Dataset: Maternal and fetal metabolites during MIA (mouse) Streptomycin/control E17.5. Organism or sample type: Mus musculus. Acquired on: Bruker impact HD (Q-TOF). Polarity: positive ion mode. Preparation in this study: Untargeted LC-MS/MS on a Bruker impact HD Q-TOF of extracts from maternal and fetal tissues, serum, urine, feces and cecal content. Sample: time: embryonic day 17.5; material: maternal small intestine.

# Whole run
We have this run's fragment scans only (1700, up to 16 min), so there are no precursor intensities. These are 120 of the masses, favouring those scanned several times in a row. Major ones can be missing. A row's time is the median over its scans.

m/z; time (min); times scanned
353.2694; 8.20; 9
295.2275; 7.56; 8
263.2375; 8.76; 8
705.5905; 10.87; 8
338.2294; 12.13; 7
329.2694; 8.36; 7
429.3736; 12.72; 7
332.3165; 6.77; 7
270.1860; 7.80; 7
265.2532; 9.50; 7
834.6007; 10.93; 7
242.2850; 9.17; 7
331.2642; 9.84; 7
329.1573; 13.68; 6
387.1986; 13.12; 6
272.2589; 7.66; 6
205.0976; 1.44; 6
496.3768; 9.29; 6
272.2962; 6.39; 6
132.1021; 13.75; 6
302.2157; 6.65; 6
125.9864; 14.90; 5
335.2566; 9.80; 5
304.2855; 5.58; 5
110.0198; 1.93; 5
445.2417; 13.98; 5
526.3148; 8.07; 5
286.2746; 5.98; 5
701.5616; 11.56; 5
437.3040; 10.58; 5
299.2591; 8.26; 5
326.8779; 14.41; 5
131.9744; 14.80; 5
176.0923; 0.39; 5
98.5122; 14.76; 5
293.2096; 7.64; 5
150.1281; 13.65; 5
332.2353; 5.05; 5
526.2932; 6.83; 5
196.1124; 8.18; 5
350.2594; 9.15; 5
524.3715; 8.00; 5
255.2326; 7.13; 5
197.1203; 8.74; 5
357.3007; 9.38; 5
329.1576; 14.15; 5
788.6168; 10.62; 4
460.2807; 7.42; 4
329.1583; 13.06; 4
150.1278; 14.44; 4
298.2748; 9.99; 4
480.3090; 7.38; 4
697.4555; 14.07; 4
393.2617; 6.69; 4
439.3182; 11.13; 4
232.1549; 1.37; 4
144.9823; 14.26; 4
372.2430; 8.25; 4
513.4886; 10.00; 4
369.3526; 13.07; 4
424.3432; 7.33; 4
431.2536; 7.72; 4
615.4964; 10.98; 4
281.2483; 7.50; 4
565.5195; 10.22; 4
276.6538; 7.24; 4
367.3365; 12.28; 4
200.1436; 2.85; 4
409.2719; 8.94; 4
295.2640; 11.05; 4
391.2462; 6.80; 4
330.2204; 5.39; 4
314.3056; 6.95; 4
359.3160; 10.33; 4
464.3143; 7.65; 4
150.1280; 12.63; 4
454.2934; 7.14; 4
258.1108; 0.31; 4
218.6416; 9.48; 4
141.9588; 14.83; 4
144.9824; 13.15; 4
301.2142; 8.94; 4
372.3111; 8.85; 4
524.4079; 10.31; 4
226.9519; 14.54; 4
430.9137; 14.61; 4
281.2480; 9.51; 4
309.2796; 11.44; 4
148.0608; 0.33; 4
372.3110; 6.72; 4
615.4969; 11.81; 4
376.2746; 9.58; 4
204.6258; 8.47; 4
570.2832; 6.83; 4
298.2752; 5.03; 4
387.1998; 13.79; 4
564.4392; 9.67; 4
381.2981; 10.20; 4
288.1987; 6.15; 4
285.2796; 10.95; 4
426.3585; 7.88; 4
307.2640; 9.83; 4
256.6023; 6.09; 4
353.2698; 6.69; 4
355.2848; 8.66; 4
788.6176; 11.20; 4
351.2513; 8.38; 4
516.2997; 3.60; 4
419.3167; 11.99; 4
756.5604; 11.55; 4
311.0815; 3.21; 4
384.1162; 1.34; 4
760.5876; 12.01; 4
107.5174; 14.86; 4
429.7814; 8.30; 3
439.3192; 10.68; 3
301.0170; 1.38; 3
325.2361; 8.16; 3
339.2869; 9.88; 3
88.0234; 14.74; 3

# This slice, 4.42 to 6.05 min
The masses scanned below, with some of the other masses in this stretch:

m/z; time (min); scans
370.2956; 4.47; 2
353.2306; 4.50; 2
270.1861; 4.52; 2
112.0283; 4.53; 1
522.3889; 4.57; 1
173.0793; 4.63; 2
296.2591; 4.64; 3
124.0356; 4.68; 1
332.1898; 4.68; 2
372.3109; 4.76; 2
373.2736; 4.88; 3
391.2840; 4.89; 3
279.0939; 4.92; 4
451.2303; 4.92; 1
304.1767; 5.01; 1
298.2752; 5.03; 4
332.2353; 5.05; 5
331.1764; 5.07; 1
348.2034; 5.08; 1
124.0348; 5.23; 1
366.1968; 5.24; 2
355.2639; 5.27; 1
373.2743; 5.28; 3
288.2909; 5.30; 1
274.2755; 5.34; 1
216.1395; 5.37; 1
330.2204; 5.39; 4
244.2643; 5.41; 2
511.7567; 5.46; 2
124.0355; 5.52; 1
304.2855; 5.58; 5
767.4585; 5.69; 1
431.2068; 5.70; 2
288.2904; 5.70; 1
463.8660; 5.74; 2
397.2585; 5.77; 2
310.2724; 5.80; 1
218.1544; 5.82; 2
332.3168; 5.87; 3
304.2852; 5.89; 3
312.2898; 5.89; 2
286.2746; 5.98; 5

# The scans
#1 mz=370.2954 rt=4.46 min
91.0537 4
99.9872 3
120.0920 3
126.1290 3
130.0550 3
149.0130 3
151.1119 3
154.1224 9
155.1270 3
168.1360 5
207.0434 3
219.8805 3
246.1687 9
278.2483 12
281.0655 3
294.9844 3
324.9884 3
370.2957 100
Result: Tentative composition C21H40NO4+.

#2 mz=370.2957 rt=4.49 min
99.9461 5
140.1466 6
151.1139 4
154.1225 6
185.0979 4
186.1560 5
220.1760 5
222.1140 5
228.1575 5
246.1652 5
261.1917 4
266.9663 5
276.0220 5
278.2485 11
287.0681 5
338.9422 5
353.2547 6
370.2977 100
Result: Tentative composition C21H40NO4+.

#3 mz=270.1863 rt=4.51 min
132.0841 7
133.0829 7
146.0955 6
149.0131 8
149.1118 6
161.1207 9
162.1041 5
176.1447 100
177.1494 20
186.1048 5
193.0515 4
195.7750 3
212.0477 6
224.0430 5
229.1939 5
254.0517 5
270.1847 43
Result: Tentative composition C18H24NO+. A better scan would help confirm this.

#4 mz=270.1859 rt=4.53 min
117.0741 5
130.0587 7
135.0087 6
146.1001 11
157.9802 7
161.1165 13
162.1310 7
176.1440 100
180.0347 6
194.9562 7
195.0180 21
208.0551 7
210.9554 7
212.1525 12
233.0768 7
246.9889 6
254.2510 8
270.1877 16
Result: Ion C18H24NO+, likely [M+H]+ of C18H23NO; structure open. A better scan would help confirm this. Estimated probability 0.79.
Peak assignments:
- 270.1877 C18H24NO+ (precursor)
- 176.1440 C12H18N+ loss of C6H6O

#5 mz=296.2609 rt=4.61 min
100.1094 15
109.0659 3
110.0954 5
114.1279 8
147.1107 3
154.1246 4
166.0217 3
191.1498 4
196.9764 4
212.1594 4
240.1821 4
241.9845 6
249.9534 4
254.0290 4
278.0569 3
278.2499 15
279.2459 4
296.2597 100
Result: Precursor loses H2O to 278.2499.

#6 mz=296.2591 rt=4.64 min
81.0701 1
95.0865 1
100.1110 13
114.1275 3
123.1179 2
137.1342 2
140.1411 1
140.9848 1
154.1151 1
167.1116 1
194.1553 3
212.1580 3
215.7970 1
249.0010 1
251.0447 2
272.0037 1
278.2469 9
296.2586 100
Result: Ion formula C18H34NO2+; adduct and structure open.

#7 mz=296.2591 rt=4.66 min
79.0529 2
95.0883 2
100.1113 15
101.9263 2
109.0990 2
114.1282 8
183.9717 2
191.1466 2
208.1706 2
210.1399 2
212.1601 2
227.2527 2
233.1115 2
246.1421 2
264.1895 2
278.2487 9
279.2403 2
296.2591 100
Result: Ion formula C18H34NO2+; adduct and structure open. Estimated probability 0.98.
Peak assignments:
- 296.2591 C18H34NO2+ (precursor)
- 278.2487 C18H32NO+ loss of H2O
- 208.1706 C13H22NO+ loss of C5H12O
- 114.1282 C7H16N+
- 100.1113 C6H14N+

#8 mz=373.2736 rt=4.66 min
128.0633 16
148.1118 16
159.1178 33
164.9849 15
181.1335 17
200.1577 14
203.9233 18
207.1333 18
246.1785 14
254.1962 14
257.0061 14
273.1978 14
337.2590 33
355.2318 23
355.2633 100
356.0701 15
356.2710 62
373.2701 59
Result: Precursor loses H2O to 355.2633. By mass alone: 148.1118 C10H14N+.

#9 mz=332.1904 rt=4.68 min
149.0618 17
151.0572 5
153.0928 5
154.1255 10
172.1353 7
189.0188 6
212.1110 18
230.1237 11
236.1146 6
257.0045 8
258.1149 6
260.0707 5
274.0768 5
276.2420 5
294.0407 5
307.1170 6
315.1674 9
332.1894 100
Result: No annotation.

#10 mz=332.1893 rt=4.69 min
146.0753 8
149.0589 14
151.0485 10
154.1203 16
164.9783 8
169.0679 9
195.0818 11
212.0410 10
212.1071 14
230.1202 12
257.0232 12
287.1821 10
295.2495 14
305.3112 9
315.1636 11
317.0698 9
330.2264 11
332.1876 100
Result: Precursor loses NH3 to 315.1636.

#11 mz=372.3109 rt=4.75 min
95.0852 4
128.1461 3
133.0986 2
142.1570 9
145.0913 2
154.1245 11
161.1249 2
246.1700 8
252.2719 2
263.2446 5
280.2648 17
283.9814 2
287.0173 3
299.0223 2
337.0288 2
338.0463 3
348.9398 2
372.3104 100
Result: Tentative composition C21H42NO4+.

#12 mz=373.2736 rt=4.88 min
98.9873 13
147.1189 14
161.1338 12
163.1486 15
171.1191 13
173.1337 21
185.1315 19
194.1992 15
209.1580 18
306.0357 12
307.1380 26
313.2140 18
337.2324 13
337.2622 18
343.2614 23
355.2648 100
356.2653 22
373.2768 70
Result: Tentative formulas, best first: C24H37O3+ 0.58. Assuming C24H37O3+: assigned product ions: 355.2648 C24H35O2+, 173.1337 C13H17+, 163.1486 C12H19+.

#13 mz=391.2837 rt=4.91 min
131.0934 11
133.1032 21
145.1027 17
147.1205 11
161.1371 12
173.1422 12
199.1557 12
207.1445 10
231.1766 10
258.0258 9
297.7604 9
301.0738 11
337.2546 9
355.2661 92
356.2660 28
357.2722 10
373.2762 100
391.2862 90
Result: Tentative composition C24H39O4+.

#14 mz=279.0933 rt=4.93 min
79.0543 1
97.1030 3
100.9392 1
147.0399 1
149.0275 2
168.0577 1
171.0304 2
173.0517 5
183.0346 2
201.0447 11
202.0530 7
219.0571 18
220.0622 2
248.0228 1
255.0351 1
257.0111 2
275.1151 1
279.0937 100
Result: Ion formula C18H16OP+; adduct and structure open.

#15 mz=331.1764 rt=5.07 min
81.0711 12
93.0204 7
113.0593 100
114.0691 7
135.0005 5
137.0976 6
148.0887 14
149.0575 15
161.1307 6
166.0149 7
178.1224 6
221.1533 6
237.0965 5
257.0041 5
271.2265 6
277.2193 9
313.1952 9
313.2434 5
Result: Tentative formulas, best first: C16H27O7+ 0.09.

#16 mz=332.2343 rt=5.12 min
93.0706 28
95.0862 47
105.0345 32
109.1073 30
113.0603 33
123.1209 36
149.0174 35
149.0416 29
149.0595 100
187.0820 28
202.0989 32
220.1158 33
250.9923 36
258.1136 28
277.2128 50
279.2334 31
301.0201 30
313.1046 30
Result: By mass alone: 113.0603 C6H9O2+, 95.0862 C7H11+, 93.0706 C7H9+.

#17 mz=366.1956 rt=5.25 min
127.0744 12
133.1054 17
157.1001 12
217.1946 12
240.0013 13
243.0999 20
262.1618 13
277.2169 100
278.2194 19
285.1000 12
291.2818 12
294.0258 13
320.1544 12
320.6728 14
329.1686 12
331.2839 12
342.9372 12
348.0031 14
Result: Precursor loses C2H6O to 320.1544.

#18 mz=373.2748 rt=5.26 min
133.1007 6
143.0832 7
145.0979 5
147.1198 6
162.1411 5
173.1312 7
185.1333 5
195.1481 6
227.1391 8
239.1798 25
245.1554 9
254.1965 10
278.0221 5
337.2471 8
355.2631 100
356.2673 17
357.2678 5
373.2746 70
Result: Ion formula C24H37O3+; adduct and structure open. Estimated probability 1.00.
Candidates, with the chance of each:
- 0.07 cholic acid, CC(CCC(=O)O)C1CCC2C3C(O)CC4CC(O)CCC4(C)C3CC(O)C12C as [M+H-2H2O]+
- 0.03 3beta,7beta-Dihydroxychol-5-en-24-oic Acid, CC(CCC(=O)O)C1CCC2C3C(O)C=C4CC(O)CCC4(C)C3CCC12C as [M+H-H2O]+
- 0.90 none of these
Peak assignments:
- 373.2746 C24H37O3+ (precursor)
- 355.2631 C24H35O2+ loss of H2O
- 239.1798 C18H23+
- 185.1333 C14H17+
- 133.1007 C10H13+

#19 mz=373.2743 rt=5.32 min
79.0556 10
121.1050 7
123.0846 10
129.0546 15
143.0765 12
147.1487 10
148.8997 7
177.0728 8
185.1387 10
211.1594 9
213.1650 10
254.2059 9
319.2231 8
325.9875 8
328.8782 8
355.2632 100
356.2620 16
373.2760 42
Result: Ion formula C24H37O3+; adduct and structure open. Estimated probability 1.00. Likely class: Steroids and steroid derivatives.
Candidates for C24H40O5 [M+H-2H2O]+, with the chance of each:
- 0.10 cholic acid, CC(CCC(=O)O)C1CCC2C3C(O)CC4CC(O)CCC4(C)C3CC(O)C12C
- 0.90 none of these
Peak assignments:
- 373.2760 C24H37O3+ (precursor)
- 355.2632 C24H35O2+ loss of H2O
- 213.1650 C16H21+
- 129.0546 C6H9O3+

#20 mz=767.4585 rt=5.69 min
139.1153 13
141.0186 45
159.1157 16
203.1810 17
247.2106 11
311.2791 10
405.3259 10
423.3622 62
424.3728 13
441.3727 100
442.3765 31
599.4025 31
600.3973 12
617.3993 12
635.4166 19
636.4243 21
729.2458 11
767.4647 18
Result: Ion formula C41H67O13+; adduct and structure open. Estimated probability 0.95.
Peak assignments:
- 767.4647 C41H67O13+ (precursor)
- 636.4243 C36H60O9+•
- 635.4166 C36H59O9+
- 599.4025 C29H59O12+
- 441.3727 C30H49O2+
- 423.3622 C30H47O+
- 141.0186 C6H5O4+

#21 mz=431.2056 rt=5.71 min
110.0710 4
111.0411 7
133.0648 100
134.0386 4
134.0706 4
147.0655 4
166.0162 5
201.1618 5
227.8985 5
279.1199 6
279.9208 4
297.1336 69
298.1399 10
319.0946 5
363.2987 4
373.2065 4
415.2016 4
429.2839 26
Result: Ion C24H31O7+, likely [M+H]+ of C24H30O7; structure open. A better scan would help confirm this. Estimated probability 0.76.
Peak assignments:
- 297.1336 C15H21O6+
- 133.0648 C9H9O+

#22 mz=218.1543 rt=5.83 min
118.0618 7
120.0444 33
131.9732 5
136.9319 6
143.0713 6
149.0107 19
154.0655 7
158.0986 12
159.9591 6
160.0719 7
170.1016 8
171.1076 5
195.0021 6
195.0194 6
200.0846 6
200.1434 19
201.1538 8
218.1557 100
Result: Tentative composition C14H20NO+.

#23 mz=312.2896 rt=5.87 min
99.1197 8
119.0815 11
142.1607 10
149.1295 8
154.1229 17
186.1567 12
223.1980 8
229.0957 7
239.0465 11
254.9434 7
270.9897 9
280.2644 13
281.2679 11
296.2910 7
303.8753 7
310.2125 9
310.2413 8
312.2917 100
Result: Tentative composition C19H38NO2+.

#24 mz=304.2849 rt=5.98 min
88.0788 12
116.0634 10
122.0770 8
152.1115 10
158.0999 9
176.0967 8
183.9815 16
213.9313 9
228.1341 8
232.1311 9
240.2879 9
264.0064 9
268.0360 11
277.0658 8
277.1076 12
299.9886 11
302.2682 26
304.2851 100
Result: Tentative composition C17H38NO3+.

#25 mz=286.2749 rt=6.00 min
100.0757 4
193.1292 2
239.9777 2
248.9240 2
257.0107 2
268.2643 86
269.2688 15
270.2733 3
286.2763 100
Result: Tentative formulas, best first: C17H36NO2+ 0.79. If right, neutral C17H35NO2, [M+H]+. Assuming C17H36NO2+: peaks explained: 268.2643 C17H34NO+, 100.0757 C5H10NO+. Precursor loses H2O to 268.2643.

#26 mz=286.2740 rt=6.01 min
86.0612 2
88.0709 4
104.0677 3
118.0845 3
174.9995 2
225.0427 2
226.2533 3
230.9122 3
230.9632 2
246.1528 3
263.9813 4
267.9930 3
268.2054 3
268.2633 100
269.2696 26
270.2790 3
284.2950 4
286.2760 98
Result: Ion C17H36NO2+, likely [M+H]+ of C17H35NO2; structure open. A better scan would help confirm this. Estimated probability 0.74.
Peak assignments:
- 286.2760 C17H36NO2+ (precursor)
- 268.2633 C17H34NO+ loss of H2O

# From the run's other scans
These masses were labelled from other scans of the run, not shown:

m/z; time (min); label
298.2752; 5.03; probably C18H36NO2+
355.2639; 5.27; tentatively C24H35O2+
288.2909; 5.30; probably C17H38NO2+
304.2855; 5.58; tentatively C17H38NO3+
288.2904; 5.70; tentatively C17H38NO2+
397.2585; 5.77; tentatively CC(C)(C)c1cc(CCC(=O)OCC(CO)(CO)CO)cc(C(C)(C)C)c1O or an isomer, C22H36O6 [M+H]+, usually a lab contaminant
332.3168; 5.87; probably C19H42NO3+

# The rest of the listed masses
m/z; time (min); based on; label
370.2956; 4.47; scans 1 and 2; tentatively C21H40NO4+
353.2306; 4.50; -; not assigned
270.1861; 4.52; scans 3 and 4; probably C18H23NO [M+H]+
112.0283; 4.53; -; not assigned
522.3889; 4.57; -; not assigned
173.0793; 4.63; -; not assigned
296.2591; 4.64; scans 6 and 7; probably C18H34NO2+
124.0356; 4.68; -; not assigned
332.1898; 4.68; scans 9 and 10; not assigned
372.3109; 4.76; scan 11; tentatively C21H42NO4+
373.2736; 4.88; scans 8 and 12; not assigned
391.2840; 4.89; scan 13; tentatively C24H39O4+
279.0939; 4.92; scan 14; probably C18H16OP+
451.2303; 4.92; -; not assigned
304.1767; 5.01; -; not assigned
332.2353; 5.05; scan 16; not assigned
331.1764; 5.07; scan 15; not assigned
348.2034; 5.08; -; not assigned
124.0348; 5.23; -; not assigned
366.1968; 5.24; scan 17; not assigned
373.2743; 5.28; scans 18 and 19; C24H37O3+
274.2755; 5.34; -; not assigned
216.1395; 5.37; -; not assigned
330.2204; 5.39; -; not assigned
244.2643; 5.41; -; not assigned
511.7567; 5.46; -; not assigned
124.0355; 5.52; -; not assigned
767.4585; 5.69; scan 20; C41H67O13+
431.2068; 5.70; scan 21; probably C24H30O7 [M+H]+
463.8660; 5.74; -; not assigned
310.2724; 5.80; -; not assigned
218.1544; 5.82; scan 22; tentatively C14H20NO+
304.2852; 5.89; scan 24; tentatively C17H38NO3+
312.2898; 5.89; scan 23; tentatively C19H38NO2+
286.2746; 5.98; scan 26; probably C17H35NO2 [M+H]+